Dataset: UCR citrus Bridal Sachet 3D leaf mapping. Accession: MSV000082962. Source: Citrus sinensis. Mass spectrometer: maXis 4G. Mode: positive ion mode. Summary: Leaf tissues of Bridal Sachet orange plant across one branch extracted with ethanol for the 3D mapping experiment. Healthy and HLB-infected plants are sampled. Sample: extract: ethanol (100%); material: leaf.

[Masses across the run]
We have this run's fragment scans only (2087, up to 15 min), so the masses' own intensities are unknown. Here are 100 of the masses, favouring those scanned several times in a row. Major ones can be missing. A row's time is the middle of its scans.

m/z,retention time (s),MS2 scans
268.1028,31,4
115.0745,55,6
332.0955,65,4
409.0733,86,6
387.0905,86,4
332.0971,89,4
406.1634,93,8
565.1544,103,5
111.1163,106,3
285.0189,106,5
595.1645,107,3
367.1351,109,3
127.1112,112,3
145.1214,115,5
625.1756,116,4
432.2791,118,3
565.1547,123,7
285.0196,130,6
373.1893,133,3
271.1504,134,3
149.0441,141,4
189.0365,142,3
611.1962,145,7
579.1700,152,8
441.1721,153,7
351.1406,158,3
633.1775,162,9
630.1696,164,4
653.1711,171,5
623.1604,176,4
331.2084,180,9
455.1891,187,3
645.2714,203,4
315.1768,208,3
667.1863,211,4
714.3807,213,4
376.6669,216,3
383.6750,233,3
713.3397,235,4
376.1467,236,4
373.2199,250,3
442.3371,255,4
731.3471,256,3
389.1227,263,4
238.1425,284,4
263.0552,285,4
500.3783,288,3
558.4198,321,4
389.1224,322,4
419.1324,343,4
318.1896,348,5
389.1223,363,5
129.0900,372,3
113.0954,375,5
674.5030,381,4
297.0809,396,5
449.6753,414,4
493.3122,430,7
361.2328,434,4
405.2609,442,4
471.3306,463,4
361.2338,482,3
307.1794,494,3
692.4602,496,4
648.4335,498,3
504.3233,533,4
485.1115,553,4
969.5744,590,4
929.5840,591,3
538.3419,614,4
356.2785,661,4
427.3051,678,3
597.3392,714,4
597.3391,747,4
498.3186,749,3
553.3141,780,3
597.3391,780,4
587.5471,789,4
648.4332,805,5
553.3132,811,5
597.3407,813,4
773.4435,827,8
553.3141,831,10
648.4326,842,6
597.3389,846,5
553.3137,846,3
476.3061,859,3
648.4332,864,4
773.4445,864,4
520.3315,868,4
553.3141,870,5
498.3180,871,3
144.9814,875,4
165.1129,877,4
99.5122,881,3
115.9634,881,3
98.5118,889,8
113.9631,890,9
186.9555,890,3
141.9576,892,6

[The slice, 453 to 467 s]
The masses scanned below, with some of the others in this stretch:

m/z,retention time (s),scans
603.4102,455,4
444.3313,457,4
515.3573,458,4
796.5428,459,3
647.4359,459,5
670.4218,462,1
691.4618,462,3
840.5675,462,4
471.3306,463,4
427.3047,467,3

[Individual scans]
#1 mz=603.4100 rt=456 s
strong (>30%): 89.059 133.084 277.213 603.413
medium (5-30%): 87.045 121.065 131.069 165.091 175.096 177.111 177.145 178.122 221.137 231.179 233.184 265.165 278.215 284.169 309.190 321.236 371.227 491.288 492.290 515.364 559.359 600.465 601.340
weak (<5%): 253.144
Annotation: C32H59O10+; most likely C32H58O10 as [M+H]+. No structure assigned. This scan alone may not settle the call.
Possible structures for C32H58O10 [M+H]+ (probability): 0.21 Igepal CA, CC(C)(C)CC(C)(C)c1ccc(OCCOCCOCCOCCOCCOCCOCCOCCOCCO)cc1 | 0.79 something else
Peaks: m/z 603.413 precursor | m/z 371.227 C16H35O9+ | m/z 309.190 C14H29O7+ | m/z 277.213 C18H29O2+ | m/z 265.165 C12H25O6+ | m/z 253.144 C14H21O4+ | m/z 221.137 C10H21O5+ | m/z 177.111 C8H17O4+ | m/z 175.096 C8H15O4+ | m/z 165.091 C10H13O2+ | m/z 133.084 C6H13O3+ | m/z 131.069 C6H11O3+ | m/z 121.065 C8H9O+ | m/z 89.059 C4H9O2+

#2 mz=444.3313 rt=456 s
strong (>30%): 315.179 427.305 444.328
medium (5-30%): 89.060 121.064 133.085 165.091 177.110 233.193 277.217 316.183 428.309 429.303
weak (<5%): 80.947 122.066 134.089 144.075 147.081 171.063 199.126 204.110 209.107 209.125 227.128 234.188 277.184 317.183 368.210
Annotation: Likely CC(C)(C)CC(C)(C)c1ccc(OCCOCCOCCOCCOCCO)cc1 (C24H42O6, [M+NH4]+). Class: Benzene and substituted derivatives.
Possible structures for C24H42O6 [M+NH4]+ (probability): 0.73 CC(C)(C)CC(C)(C)c1ccc(OCCOCCOCCOCCOCCO)cc1 | 0.05 CCCCCC(C)(C)c1ccc(OCCOCCOCCOCCOCCO)cc1 | 0.22 something else
Peaks: m/z 444.328 precursor | m/z 427.305 C24H43O6+ | m/z 315.179 C16H27O6+ (*c1ccc(OCCOCCOCCOCCOCCO)cc1) | m/z 165.091 C10H13O2+ | m/z 121.064 C8H9O+

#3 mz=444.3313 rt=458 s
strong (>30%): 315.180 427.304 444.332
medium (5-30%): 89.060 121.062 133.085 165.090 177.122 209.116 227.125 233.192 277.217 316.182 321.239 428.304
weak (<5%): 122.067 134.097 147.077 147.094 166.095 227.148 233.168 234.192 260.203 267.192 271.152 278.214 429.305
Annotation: Likely CC(C)(C)CC(C)(C)c1ccc(OCCOCCOCCOCCOCCO)cc1 (C24H42O6, [M+NH4]+). Class: Benzene and substituted derivatives.
Possible structures for C24H42O6 [M+NH4]+ (probability): 0.74 CC(C)(C)CC(C)(C)c1ccc(OCCOCCOCCOCCOCCO)cc1 | 0.05 CCCCCC(C)(C)c1ccc(OCCOCCOCCOCCOCCO)cc1 | 0.21 something else
Peaks: m/z 444.332 precursor | m/z 427.304 C24H43O6+ | m/z 315.180 C16H27O6+ (*c1ccc(OCCOCCOCCOCCOCCO)cc1) | m/z 227.125 C12H19O4+ | m/z 209.116 C12H17O3+ | m/z 165.090 C10H13O2+

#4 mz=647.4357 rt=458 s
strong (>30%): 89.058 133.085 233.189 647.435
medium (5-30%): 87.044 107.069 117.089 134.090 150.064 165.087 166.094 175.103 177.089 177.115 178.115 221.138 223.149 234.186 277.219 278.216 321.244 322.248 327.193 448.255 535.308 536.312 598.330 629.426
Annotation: Best ion formula, uncertain: C34H63O11+.
Possible structures for C34H62O11 [M+H]+ (probability): 0.14 Oxtoxynol-10, CC(C)(C)CC(C)(C)c1ccc(OCCOCCOCCOCCOCCOCCOCCOCCOCCOCCO)cc1 | 0.13 CC(C)(C)c1ccc(OCCOCCOCCOCCOCCOCCOCCOCCOCCOCCO)c(C(C)(C)C)c1 | 0.06 CCCCCCCCc1ccc(C(O)COCCOCCOCCOCCOCCOCCOCCOCCOCCO)cc1 | 0.04 CCCCCCCCc1ccc(OCCOCCOCCOCCOCCOCCOCCOCCOCCOCCO)cc1 | 0.03 CC(C)CCCCCc1ccc(OCCOCCOCCOCCOCCOCCOCCOCCOCCOCCO)cc1 | 0.60 something else
Peaks: m/z 647.435 precursor | m/z 629.426 C34H61O10+ | m/z 535.308 C26H47O11+ | m/z 327.193 C21H27O3+ | m/z 321.244 C20H33O3+ | m/z 233.189 C16H25O+ | m/z 223.149 C17H19+ | m/z 221.138 C10H21O5+ | m/z 177.089 C11H13O2+ | m/z 133.085 C6H13O3+ | m/z 117.089 C6H13O2+ | m/z 107.069 C4H11O3+ | m/z 89.058 C4H9O2+ | m/z 87.044 C4H7O2+

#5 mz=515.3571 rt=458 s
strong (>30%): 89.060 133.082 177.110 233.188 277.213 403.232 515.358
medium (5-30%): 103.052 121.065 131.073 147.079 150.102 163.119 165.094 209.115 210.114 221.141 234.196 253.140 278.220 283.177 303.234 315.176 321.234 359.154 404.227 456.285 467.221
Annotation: Best ion formula, uncertain: C28H51O8+.
Possible structures for C28H50O8 [M+H]+ (probability): 0.19 CC(C)(C)CC(C)(C)c1ccc(OCCOCCOCCOCCOCCOCCOCCO)cc1 | 0.16 CCCCCCCCc1ccc(OCCOCCOCCOCCOCCOCCOCCO)cc1 | 0.03 CCCCCCCCCc1ccc(O)c(COCCOCCOCCOCCOCCOCCO)c1 | 0.62 something else
Peaks: m/z 515.358 precursor | m/z 403.232 C20H35O8+ | m/z 315.176 C16H27O6+ | m/z 277.213 C18H29O2+ | m/z 233.188 C16H25O+ | m/z 209.115 C12H17O3+ | m/z 147.079 C10H11O+ | m/z 121.065 C8H9O+

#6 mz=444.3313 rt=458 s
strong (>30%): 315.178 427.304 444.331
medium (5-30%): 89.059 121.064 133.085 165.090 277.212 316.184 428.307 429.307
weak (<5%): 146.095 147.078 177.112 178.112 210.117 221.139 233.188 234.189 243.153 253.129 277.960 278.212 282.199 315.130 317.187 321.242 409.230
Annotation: Likely CC(C)(C)CC(C)(C)c1ccc(OCCOCCOCCOCCOCCO)cc1 (C24H42O6, [M+NH4]+). Class: Benzene and substituted derivatives.
Possible structures for C24H42O6 [M+NH4]+ (probability): 0.74 CC(C)(C)CC(C)(C)c1ccc(OCCOCCOCCOCCOCCO)cc1 | 0.05 CCCCCC(C)(C)c1ccc(OCCOCCOCCOCCOCCO)cc1 | 0.21 something else
Peaks: m/z 444.331 precursor | m/z 427.304 C24H43O6+ | m/z 315.178 C16H27O6+ (*c1ccc(OCCOCCOCCOCCOCCO)cc1) | m/z 233.188 C16H25O+ (*CCOc1ccc(C(C)(C)CC(C)(C)C)cc1) | m/z 165.090 C10H13O2+ | m/z 121.064 C8H9O+

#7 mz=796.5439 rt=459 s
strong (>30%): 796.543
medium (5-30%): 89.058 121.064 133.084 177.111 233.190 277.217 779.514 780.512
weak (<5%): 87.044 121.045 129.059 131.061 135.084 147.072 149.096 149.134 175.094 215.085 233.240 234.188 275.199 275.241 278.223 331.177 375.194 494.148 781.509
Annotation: Ion formula C40H78NO14+; adduct and structure open. This scan alone may not settle the call.
Peaks: m/z 796.543 precursor | m/z 780.512 C39H74NO14+ | m/z 779.514 C40H75O14+ | m/z 375.194 C25H27O3+ | m/z 277.217 C18H29O2+ | m/z 275.199 C18H27O2+ | m/z 233.190 C16H25O+ | m/z 215.085 C17H11+ | m/z 177.111 C8H17O4+ | m/z 175.094 C8H15O4+ | m/z 149.096 C10H13O+ | m/z 133.084 C6H13O3+ | m/z 121.064 C8H9O+ | m/z 89.058 C4H9O2+ | m/z 87.044 C4H7O2+

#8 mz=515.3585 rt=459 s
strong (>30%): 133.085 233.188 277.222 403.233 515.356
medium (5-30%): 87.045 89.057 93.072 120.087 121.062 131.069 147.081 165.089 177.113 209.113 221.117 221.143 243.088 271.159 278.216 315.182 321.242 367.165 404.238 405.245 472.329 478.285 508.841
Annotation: Best ion formula, uncertain: C28H51O8+.
Possible structures for C28H50O8 [M+H]+ (probability): 0.22 CC(C)(C)CC(C)(C)c1ccc(OCCOCCOCCOCCOCCOCCOCCO)cc1 | 0.10 CCCCCCCCc1ccc(OCCOCCOCCOCCOCCOCCOCCO)cc1 | 0.09 CCCCCC(C)(C)c1ccc(OCCOCCOCCOCCOCCOCCOCCO)cc1 | 0.04 CC(C)CCCCCOCCOCCOCCOCCOCCOCCOCCOc1ccccc1 | 0.04 CCCCCCCCCc1ccc(O)c(COCCOCCOCCOCCOCCOCCO)c1 | 0.51 something else
Peaks: m/z 515.356 precursor | m/z 403.233 C20H35O8+ | m/z 321.242 C20H33O3+ | m/z 243.088 C11H15O6+ | m/z 233.188 C16H25O+ | m/z 221.117 C13H17O3+ | m/z 165.089 C10H13O2+ | m/z 147.081 C10H11O+ | m/z 131.069 C6H11O3+ | m/z 87.045 C4H7O2+

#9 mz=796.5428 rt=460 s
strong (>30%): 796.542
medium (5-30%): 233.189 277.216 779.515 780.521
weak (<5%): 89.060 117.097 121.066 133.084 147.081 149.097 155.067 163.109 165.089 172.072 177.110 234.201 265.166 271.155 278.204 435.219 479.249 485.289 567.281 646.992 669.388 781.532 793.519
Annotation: Tentatively Triton X-100.13, CC(C)(C)CC(C)(C)c1ccc(OCCOCCOCCOCCOCCOCCOCCOCCOCCOCCOCCOCCOCCO)cc1 or a related isomer (C40H74O14, [M+NH4]+). This scan alone may not settle the call.
Possible structures for C40H74O14 [M+NH4]+ (probability): 0.30 Triton X-100.13, CC(C)(C)CC(C)(C)c1ccc(OCCOCCOCCOCCOCCOCCOCCOCCOCCOCCOCCOCCOCCO)cc1 | 0.12 CCCCCCCCc1ccc(OCCOCCOCCOCCOCCOCCOCCOCCOCCOCCOCCOCCOCCO)cc1 | 0.58 something else
Peaks: m/z 796.542 precursor | m/z 779.515 C40H75O14+ | m/z 485.289 C22H45O11+ | m/z 479.249 C22H39O11+ | m/z 277.216 C18H29O2+ | m/z 265.166 C12H25O6+ | m/z 233.189 C16H25O+ | m/z 177.110 C8H17O4+ | m/z 165.089 C10H13O2+ | m/z 147.081 C10H11O+ | m/z 133.084 C6H13O3+ | m/z 89.060 C4H9O2+

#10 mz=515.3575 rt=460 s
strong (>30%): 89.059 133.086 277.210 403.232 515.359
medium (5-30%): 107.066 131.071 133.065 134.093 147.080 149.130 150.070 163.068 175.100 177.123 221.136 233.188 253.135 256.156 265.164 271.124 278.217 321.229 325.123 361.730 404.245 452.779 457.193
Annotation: Best ion formula, uncertain: C28H51O8+.
Possible structures for C28H50O8 [M+H]+ (probability): 0.38 CC(C)(C)CC(C)(C)c1ccc(OCCOCCOCCOCCOCCOCCOCCO)cc1 | 0.05 CCCCCCCCc1ccc(OCCOCCOCCOCCOCCOCCOCCO)cc1 | 0.04 CCCCCC(C)(C)c1ccc(OCCOCCOCCOCCOCCOCCOCCO)cc1 | 0.53 something else
Peaks: m/z 515.359 precursor | m/z 403.232 C20H35O8+ | m/z 321.229 C16H33O6+ | m/z 265.164 C12H25O6+ | m/z 233.188 C16H25O+ | m/z 147.080 C10H11O+ | m/z 133.065 C9H9O+ | m/z 131.071 C6H11O3+

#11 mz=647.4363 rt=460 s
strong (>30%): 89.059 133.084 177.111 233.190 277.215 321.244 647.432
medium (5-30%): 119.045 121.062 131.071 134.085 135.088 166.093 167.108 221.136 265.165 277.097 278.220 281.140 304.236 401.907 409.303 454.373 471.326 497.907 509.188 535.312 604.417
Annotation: Best ion formula, uncertain: C34H63O11+.
Possible structures for C34H62O11 [M+H]+ (probability): 0.15 CC(C)(C)c1ccc(OCCOCCOCCOCCOCCOCCOCCOCCOCCOCCO)c(C(C)(C)C)c1 | 0.13 Oxtoxynol-10, CC(C)(C)CC(C)(C)c1ccc(OCCOCCOCCOCCOCCOCCOCCOCCOCCOCCO)cc1 | 0.05 CCCCCCCCc1ccc(OCCOCCOCCOCCOCCOCCOCCOCCOCCOCCO)cc1 | 0.04 CC(C)CCCCCc1ccc(OCCOCCOCCOCCOCCOCCOCCOCCOCCOCCO)cc1 | 0.63 something else
Peaks: m/z 647.432 precursor | m/z 535.312 C26H47O11+ | m/z 471.326 C26H47O7+ | m/z 281.140 C15H21O5+ | m/z 277.215 C18H29O2+ | m/z 265.165 C12H25O6+ | m/z 233.190 C16H25O+ | m/z 221.136 C10H21O5+ | m/z 177.111 C8H17O4+ | m/z 131.071 C6H11O3+ | m/z 89.059 C4H9O2+

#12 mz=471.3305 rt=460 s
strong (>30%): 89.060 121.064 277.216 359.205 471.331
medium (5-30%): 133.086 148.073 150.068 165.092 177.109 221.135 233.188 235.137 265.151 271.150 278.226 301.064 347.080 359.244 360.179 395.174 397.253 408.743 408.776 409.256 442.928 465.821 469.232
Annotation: Best ion formula, uncertain: C26H47O7+. This scan alone may not settle the call.
Possible structures for C26H46O7 [M+H]+ (probability): 0.15 CC(C)(C)CC(C)(C)c1ccc(OCCOCCOCCOCCOCCOCCO)cc1 | 0.07 CCCCCCCCc1ccc(OCCOCCOCCOCCOCCOCCO)cc1 | 0.05 CCCCCCCCOCCOCCOCCOCCOCCOCCOc1ccccc1 | 0.04 CC(C)CCCCCc1ccccc1OCCOCCOCCOCCOCCOCCO | 0.69 something else
Peaks: m/z 471.331 precursor | m/z 409.256 C23H37O6+ | m/z 397.253 C22H37O6+ | m/z 359.244 C19H35O6+ | m/z 359.205 C18H31O7+ | m/z 277.216 C18H29O2+ | m/z 271.150 C14H23O5+ | m/z 233.188 C16H25O+ | m/z 121.064 C8H9O+

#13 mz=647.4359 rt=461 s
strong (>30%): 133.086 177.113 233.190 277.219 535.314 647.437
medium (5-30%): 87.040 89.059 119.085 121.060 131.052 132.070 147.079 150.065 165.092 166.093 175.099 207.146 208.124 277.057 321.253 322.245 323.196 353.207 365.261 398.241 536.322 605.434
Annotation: Best ion formula, uncertain: C34H63O11+.

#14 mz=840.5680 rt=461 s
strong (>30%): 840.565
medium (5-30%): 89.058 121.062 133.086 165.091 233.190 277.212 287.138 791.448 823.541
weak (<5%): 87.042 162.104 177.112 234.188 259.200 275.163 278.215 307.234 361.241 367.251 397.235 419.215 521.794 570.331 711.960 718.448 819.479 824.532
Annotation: Ion formula C42H82NO15+; adduct and structure open. This scan alone may not settle the call.
Peaks: m/z 840.565 precursor | m/z 824.532 C41H78NO15+ | m/z 823.541 C42H79O15+ | m/z 397.235 C25H33O4+ | m/z 275.163 C17H23O3+ | m/z 233.190 C16H25O+ | m/z 177.112 C8H17O4+ | m/z 165.091 C10H13O2+ | m/z 133.086 C6H13O3+ | m/z 87.042 C4H7O2+

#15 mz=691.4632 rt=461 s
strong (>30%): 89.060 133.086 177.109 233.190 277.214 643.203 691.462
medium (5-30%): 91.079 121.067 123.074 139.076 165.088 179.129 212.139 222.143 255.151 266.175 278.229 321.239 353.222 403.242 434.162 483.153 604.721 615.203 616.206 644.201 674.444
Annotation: Best ion formula, uncertain: C36H67O12+.

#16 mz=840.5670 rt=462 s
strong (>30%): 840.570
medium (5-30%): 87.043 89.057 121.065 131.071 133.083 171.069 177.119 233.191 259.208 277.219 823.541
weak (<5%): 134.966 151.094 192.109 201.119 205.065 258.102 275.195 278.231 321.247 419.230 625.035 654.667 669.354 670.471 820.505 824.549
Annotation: Ion formula C42H82NO15+; adduct and structure open. This scan alone may not settle the call.

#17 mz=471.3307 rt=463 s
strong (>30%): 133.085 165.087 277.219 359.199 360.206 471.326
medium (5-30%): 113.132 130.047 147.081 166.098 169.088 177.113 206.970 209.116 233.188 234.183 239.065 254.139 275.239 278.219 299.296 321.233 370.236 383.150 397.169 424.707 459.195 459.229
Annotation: Best ion formula, uncertain: C26H47O7+. This scan alone may not settle the call.

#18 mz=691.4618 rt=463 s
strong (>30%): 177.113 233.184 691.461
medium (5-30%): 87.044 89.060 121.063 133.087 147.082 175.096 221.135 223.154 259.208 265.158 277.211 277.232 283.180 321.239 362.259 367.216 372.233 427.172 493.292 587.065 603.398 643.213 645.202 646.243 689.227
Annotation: Best ion formula, uncertain: C36H67O12+. This scan alone may not settle the call.

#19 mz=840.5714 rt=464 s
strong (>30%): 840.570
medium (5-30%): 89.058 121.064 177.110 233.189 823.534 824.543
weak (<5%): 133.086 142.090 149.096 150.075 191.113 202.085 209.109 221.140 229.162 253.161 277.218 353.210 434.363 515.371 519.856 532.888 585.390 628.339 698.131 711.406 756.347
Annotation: C42H82NO15+; most likely C42H78O15 as [M+NH4]+. No structure assigned. This scan alone may not settle the call.
Possible structures for C42H78O15 [M+NH4]+ (probability): 0.30 Triton X-100.14, CC(C)(C)CC(C)(C)c1ccc(OCCOCCOCCOCCOCCOCCOCCOCCOCCOCCOCCOCCOCCOCCO)cc1 | 0.09 CCCCCCCCc1ccc(OCCOCCOCCOCCOCCOCCOCCOCCOCCOCCOCCOCCOCCOCCO)cc1 | 0.61 something else
Peaks: m/z 840.570 precursor | m/z 823.534 C42H79O15+ | m/z 434.363 C27H48NO3+ | m/z 353.210 C23H29O3+ | m/z 277.218 C18H29O2+ | m/z 233.189 C16H25O+ | m/z 202.085 C12H12NO2+ | m/z 177.110 C8H17O4+ | m/z 150.075 C5H12NO4+ | m/z 149.096 C10H13O+ | m/z 133.086 C6H13O3+ | m/z 121.064 C8H9O+ | m/z 89.058 C4H9O2+

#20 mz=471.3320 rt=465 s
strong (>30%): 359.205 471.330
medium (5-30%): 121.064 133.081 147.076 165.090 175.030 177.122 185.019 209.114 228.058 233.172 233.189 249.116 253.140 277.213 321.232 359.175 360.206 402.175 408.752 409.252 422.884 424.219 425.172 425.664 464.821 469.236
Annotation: Best ion formula, uncertain: C26H47O7+. This scan alone may not settle the call.
Possible structures for C26H46O7 [M+H]+ (probability): 0.15 CC(C)(C)CC(C)(C)c1ccc(OCCOCCOCCOCCOCCOCCO)cc1 | 0.07 CCCCCCCCc1ccc(OCCOCCOCCOCCOCCOCCO)cc1 | 0.05 CCCCCCCCOCCOCCOCCOCCOCCOCCOc1ccccc1 | 0.04 CC(C)CCCCCc1ccccc1OCCOCCOCCOCCOCCOCCO | 0.69 something else
Peaks: m/z 471.330 precursor | m/z 359.205 C18H31O7+ | m/z 277.213 C18H29O2+ | m/z 233.189 C16H25O+ | m/z 233.172 C12H25O4+ | m/z 209.114 C12H17O3+ | m/z 165.090 C10H13O2+ | m/z 121.064 C8H9O+

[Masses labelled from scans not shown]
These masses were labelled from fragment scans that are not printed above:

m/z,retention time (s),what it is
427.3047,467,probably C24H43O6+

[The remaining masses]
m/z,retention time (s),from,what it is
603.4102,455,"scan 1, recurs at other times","probably C32H58O10 [M+H]+ (perhaps background, or a peak's tail)"
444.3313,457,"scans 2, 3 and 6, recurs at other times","likely CC(C)(C)CC(C)(C)c1ccc(OCCOCCOCCOCCOCCO)cc1, C24H42O6 [M+NH4]+, usually a lab contaminant (perhaps background, or a peak's tail)"
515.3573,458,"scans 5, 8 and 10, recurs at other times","tentatively C28H51O8+ (perhaps background, or a peak's tail)"
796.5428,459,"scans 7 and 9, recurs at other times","tentatively Triton X-100.13 or an isomer, C40H74O14 [M+NH4]+, usually a lab contaminant (perhaps background, or a peak's tail)"
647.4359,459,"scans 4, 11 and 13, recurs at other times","tentatively C34H63O11+ (perhaps background, or a peak's tail)"
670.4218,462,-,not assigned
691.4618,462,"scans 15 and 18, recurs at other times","tentatively C36H67O12+ (perhaps background, or a peak's tail)"
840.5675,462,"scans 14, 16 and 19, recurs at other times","probably C42H78O15 [M+NH4]+ (perhaps background, or a peak's tail)"
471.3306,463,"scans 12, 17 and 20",tentatively C26H47O7+